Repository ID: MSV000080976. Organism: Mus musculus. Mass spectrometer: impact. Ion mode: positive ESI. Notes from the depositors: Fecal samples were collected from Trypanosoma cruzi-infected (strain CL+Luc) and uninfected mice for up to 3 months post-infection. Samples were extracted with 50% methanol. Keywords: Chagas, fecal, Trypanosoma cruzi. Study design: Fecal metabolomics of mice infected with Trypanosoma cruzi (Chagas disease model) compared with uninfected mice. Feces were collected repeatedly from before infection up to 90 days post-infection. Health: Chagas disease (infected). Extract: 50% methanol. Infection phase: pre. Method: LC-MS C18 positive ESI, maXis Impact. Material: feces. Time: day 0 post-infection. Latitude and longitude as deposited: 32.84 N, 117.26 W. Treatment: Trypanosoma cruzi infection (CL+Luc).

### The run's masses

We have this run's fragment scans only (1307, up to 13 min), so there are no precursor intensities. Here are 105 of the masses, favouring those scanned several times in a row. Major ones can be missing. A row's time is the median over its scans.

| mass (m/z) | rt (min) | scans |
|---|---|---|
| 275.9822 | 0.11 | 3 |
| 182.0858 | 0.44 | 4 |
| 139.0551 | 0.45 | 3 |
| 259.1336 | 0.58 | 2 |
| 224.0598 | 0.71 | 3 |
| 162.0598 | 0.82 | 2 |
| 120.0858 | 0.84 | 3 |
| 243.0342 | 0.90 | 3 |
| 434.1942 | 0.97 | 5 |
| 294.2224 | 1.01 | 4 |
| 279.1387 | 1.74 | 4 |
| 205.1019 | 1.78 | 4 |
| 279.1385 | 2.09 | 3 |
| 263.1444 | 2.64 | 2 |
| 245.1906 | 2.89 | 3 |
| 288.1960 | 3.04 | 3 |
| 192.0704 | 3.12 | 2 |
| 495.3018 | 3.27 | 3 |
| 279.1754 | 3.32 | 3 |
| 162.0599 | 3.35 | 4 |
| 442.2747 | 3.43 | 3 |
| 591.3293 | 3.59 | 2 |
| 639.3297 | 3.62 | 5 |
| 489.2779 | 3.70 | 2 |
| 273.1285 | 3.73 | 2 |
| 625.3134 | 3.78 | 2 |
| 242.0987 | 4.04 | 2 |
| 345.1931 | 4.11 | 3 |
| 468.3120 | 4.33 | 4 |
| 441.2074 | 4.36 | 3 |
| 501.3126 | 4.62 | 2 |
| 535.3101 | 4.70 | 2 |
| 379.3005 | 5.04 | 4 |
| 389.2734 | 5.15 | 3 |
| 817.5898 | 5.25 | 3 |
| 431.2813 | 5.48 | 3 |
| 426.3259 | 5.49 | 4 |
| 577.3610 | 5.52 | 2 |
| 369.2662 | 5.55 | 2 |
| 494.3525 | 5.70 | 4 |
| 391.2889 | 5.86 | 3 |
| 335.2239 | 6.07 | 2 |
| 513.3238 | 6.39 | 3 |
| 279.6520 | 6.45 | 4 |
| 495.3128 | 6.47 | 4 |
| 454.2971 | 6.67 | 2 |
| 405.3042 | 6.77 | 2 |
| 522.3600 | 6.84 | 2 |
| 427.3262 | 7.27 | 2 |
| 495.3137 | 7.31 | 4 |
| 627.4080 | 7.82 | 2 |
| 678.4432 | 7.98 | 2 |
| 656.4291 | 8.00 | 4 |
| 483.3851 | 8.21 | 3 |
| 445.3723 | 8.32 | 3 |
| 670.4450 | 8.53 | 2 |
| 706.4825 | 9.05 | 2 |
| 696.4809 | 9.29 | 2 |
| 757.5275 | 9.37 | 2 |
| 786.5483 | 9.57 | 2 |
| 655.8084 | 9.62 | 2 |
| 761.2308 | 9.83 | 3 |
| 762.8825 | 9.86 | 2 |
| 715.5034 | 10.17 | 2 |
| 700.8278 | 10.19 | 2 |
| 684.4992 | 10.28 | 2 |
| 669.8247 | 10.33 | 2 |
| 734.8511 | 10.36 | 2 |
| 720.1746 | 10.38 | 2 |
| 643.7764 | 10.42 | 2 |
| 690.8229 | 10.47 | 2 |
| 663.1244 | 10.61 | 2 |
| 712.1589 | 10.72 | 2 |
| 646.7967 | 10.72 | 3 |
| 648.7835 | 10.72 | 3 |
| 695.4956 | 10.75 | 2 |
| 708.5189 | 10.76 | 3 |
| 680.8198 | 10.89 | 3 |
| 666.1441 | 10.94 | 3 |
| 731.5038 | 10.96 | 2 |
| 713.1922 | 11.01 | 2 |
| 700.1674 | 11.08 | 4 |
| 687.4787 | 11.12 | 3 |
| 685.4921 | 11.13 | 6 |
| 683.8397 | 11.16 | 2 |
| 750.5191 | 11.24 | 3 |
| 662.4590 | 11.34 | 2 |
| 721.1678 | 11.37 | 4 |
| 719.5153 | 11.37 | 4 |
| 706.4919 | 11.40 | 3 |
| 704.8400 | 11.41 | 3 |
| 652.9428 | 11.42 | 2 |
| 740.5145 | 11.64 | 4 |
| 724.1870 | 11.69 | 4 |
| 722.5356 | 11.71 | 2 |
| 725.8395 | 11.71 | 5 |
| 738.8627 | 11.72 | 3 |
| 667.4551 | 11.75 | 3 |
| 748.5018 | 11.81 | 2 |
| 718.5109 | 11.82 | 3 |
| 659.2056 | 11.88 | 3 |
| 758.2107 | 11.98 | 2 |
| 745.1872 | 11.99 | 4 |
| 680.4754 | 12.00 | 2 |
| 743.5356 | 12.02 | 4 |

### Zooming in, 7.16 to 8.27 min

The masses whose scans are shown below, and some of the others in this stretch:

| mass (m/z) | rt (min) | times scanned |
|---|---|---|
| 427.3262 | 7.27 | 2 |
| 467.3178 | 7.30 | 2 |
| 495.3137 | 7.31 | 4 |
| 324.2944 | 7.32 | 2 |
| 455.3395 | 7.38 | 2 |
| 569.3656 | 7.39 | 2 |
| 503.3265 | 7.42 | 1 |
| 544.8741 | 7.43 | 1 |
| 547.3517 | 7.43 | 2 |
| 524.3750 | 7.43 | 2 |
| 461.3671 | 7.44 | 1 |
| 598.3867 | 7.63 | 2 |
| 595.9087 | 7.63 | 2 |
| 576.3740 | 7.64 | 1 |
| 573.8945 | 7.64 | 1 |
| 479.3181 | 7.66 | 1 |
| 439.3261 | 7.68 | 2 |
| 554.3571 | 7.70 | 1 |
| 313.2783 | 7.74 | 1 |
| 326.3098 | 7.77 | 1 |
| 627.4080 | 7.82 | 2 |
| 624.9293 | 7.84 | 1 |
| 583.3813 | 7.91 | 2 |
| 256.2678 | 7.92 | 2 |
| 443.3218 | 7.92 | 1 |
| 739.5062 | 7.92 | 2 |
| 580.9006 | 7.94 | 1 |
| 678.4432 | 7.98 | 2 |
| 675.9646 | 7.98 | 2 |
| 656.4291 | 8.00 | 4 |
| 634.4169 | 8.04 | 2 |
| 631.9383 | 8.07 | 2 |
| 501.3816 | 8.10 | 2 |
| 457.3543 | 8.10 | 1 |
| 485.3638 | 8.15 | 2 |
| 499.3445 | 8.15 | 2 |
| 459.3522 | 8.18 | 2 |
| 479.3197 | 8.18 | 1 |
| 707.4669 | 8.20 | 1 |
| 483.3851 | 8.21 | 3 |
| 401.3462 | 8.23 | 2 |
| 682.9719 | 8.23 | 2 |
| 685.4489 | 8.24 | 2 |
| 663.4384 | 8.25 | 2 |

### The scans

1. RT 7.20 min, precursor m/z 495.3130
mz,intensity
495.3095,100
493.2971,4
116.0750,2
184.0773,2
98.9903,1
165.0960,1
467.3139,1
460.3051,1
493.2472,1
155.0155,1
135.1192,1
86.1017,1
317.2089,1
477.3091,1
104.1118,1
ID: Tentative composition C26H43N2O7+. This scan alone may not settle the call.

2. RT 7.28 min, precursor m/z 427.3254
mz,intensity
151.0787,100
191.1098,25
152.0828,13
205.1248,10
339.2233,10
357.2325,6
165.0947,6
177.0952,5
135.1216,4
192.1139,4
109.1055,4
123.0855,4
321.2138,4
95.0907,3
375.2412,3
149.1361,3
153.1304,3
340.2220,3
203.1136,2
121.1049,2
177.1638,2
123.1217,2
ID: Tentative composition C28H43O3+. Much of the strong signal is not assigned to this ion.

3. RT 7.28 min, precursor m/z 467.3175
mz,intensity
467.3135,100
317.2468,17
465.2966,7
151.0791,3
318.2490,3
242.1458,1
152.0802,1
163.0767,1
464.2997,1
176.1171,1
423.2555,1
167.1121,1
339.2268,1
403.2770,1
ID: Tentative composition C28H44NaO4+. This scan alone may not settle the call. Confidence 0.77.
Peak formulas, by exact mass: 467.3135: C28H44NaO4+ precursor; 423.2555: C25H36NaO4+ loss of C3H8; 163.0767: C10H11O2+

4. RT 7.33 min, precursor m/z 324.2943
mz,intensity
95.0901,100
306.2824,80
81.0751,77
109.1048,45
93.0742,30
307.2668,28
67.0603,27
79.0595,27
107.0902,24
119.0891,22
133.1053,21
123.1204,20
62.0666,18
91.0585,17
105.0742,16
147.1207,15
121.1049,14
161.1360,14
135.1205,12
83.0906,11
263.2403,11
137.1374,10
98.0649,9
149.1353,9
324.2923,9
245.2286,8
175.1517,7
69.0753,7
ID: Tentative composition C20H38NO2+. This scan alone may not settle the call. Much of the strong signal is not assigned to this ion.

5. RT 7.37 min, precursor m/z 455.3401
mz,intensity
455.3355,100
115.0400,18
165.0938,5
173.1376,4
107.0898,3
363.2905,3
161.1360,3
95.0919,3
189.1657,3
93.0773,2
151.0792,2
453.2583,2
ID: Composition C24H48NaO6+; not identified further. This scan alone may not settle the call.

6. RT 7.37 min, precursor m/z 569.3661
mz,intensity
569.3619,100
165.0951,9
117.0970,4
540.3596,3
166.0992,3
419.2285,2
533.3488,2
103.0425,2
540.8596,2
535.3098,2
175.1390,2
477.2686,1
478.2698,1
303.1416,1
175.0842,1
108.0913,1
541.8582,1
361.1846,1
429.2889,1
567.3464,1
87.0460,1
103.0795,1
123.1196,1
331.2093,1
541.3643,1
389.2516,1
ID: Losses from the precursor: 2 H2O to 533.3488.

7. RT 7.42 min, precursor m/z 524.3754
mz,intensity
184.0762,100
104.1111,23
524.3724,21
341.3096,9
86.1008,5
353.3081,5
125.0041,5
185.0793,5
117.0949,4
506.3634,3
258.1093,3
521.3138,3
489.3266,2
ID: Composition C26H55NO7P+; not identified further. Confidence 1.00. Class: Glycerophospholipids.
Peak formulas, by exact mass: 524.3724: C26H55NO7P+ precursor; 353.3081: C22H41O3+; 184.0762: C12H10NO+

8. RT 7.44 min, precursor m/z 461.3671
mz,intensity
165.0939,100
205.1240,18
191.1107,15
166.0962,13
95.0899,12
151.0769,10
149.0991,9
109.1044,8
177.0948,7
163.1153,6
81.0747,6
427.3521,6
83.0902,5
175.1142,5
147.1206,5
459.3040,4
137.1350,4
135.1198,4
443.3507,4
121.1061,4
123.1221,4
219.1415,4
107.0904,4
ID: Composition C29H49O4+; not identified further. This scan alone may not settle the call. Much of the strong signal is not assigned to this ion.

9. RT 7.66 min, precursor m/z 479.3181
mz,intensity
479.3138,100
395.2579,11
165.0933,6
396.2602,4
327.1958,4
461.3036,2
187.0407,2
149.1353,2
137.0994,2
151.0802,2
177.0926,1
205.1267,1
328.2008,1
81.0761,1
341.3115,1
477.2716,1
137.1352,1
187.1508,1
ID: Ion C29H44NaO4+, likely [M+Na]+ of C29H44O4; structure open. Confidence 0.75.
Ranked candidates for C29H44O4 [M+Na]+: CC(C)=CC(O)C(O)C(C)=CCCC(C)=CCCC1(C)CCc2c(C)c(O)c(C)c(C)c2O1 (in silico) 0.08; CC(=CCCC(C)=CCCC1(C)CCc2c(C)c(O)c(C)c(C)c2O1)CCC=C(CO)CO 0.04; other 0.88
Peak formulas, by exact mass: 479.3138: C29H44NaO4+ precursor; 461.3036: C29H42NaO3+ loss of H2O; 187.1508: C14H19+; 187.0407: C11H7O3+; 177.0926: C11H13O2+; 165.0933: C10H13O2+

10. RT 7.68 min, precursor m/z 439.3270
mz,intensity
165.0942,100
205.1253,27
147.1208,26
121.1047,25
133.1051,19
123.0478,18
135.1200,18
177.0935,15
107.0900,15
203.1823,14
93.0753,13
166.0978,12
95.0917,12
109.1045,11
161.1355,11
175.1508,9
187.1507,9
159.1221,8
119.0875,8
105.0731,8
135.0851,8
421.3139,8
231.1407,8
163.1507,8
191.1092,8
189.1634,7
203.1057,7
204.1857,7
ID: Tentative formulas, best first: C26H47O3S+, score 0.74. Under C26H47O3S+: peaks explained: 421.3139 C26H45O2S+, 191.1092 C12H15O2+, 189.1634 C14H21+, 187.1507 C14H19+, 177.0935 C11H13O2+, 165.0942 C7H17O2S+, 163.1507 C12H19+, 161.1355 C9H21S+, 159.1221 C9H19S+, 147.1208 C8H19S+, 135.0851 C6H15OS+, 133.1051 C7H17S+, 123.0478 C4H11O2S+, 119.0875 C9H11+, 105.0731 C5H13S+.

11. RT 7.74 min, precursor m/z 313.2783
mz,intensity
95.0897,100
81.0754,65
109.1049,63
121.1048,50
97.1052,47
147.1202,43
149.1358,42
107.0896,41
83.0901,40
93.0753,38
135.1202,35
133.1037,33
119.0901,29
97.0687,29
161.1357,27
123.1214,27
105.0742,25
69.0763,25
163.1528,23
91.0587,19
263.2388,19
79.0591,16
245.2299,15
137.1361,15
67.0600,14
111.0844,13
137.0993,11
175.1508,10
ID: Tentative composition C19H37O3+. This scan alone may not settle the call. Much of the strong signal is not assigned to this ion.

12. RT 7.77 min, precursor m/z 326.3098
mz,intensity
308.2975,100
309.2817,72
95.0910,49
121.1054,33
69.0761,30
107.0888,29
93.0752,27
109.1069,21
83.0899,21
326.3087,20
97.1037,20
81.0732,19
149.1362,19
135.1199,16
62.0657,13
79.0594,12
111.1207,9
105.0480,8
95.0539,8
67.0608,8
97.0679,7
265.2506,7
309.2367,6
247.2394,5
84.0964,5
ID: Tentative composition C20H40NO2+. Much of the strong signal is not assigned to this ion.

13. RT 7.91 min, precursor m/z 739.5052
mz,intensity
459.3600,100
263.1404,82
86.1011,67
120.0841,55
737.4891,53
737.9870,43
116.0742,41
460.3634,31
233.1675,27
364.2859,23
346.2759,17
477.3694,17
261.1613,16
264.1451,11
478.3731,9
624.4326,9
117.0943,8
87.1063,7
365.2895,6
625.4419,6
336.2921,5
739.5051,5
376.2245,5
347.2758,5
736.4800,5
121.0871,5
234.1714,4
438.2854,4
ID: Tentative composition C42H67N4O7+. This scan alone may not settle the call.

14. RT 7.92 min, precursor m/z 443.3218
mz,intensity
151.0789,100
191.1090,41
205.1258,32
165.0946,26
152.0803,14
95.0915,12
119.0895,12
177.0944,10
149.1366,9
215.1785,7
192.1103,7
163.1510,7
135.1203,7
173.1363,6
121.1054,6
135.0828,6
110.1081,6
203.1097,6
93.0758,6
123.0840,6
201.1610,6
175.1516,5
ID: Tentative composition C28H43O4+. This scan alone may not settle the call. Much of the strong signal is not assigned to this ion.

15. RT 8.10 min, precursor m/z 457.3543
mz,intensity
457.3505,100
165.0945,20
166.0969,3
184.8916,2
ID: Tentative composition C26H49O6+. This scan alone may not settle the call.

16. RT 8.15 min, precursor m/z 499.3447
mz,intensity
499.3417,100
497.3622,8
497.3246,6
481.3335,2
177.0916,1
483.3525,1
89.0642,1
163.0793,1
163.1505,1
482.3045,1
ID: Tentative composition C29H48NaO5+. This scan alone may not settle the call.

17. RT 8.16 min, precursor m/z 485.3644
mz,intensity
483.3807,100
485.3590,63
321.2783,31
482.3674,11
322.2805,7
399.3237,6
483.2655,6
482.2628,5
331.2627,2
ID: Tentative composition C29H50NaO4+. This ion alone may not settle the call.

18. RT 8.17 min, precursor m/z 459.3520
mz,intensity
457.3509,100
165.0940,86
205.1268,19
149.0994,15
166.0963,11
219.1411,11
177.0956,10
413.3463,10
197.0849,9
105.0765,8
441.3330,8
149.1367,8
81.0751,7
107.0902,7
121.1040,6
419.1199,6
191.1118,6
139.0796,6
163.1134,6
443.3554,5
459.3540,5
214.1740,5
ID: Tentative composition C29H47O4+. This scan alone may not settle the call. Much of the strong signal is not assigned to this ion.

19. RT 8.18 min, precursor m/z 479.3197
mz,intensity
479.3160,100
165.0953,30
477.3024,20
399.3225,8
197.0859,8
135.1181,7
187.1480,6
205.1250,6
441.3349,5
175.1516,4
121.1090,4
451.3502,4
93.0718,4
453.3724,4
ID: No confident match or formula.

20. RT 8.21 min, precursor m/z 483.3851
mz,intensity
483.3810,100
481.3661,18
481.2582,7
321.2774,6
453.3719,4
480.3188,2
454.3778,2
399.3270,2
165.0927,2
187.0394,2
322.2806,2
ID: Tentative composition C30H52NaO3+. This scan alone may not settle the call.

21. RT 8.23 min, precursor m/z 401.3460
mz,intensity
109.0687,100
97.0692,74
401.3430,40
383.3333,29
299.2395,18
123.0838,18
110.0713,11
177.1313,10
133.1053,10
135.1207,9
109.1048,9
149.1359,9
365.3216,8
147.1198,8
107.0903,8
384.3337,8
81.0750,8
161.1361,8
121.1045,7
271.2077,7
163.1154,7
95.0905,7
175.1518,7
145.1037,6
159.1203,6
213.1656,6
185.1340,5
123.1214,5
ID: Ion C27H45O2+, likely [M+H]+ of C27H44O2; structure open. Much of the strong signal is not assigned to this ion.

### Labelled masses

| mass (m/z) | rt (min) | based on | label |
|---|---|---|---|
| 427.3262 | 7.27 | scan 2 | tentatively C28H43O3+ (the spectrum may be mixed) |
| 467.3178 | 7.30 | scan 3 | tentatively C28H44NaO4+ |
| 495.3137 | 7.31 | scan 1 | tentatively C26H43N2O7+ |
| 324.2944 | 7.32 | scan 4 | tentatively C20H38NO2+ (the spectrum may be mixed) |
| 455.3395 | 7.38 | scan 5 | probably C24H48NaO6+ |
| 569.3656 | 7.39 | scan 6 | unknown |
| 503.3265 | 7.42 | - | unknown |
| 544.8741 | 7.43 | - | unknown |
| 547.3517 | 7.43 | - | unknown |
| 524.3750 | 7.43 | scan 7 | C26H55NO7P+ |
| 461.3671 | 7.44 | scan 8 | probably C29H49O4+ (the spectrum may be mixed) |
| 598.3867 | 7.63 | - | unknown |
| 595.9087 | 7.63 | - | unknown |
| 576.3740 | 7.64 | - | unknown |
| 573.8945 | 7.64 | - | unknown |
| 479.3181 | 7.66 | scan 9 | probably C29H44O4 [M+Na]+ |
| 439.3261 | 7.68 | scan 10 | unknown |
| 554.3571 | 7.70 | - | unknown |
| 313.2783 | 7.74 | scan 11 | tentatively C19H37O3+ (the spectrum may be mixed) |
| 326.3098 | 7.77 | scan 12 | tentatively C20H40NO2+ (the spectrum may be mixed) |
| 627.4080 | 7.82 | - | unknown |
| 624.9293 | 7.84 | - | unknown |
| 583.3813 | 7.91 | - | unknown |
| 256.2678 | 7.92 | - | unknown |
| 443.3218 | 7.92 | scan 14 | tentatively C28H43O4+ (the spectrum may be mixed) |
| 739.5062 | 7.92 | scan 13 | tentatively C42H67N4O7+ |
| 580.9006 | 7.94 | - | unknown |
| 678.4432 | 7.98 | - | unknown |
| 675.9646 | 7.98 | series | likely an ethoxylated polymer, one of a series 44.026 Da apart in neutral mass |
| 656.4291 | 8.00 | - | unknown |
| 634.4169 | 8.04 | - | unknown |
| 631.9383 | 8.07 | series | likely an ethoxylated polymer, one of a series 44.026 Da apart in neutral mass |
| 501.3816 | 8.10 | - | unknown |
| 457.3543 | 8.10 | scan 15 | tentatively C26H49O6+ |
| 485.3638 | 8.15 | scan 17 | tentatively C29H50NaO4+ |
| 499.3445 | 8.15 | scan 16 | tentatively C29H48NaO5+ |
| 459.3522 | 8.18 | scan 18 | tentatively C29H47O4+ (the spectrum may be mixed) |
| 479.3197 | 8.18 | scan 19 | unknown |
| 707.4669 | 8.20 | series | likely an ethoxylated polymer, one of a series 44.026 Da apart in neutral mass |
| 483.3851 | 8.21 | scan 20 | tentatively C30H52NaO3+ |
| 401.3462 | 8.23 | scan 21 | probably C27H44O2 [M+H]+ (the spectrum may be mixed) |
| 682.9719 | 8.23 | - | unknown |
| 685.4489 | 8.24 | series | likely an ethoxylated polymer, one of a series 44.026 Da apart in neutral mass |
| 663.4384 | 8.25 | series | likely an ethoxylated polymer, one of a series 44.026 Da apart in neutral mass |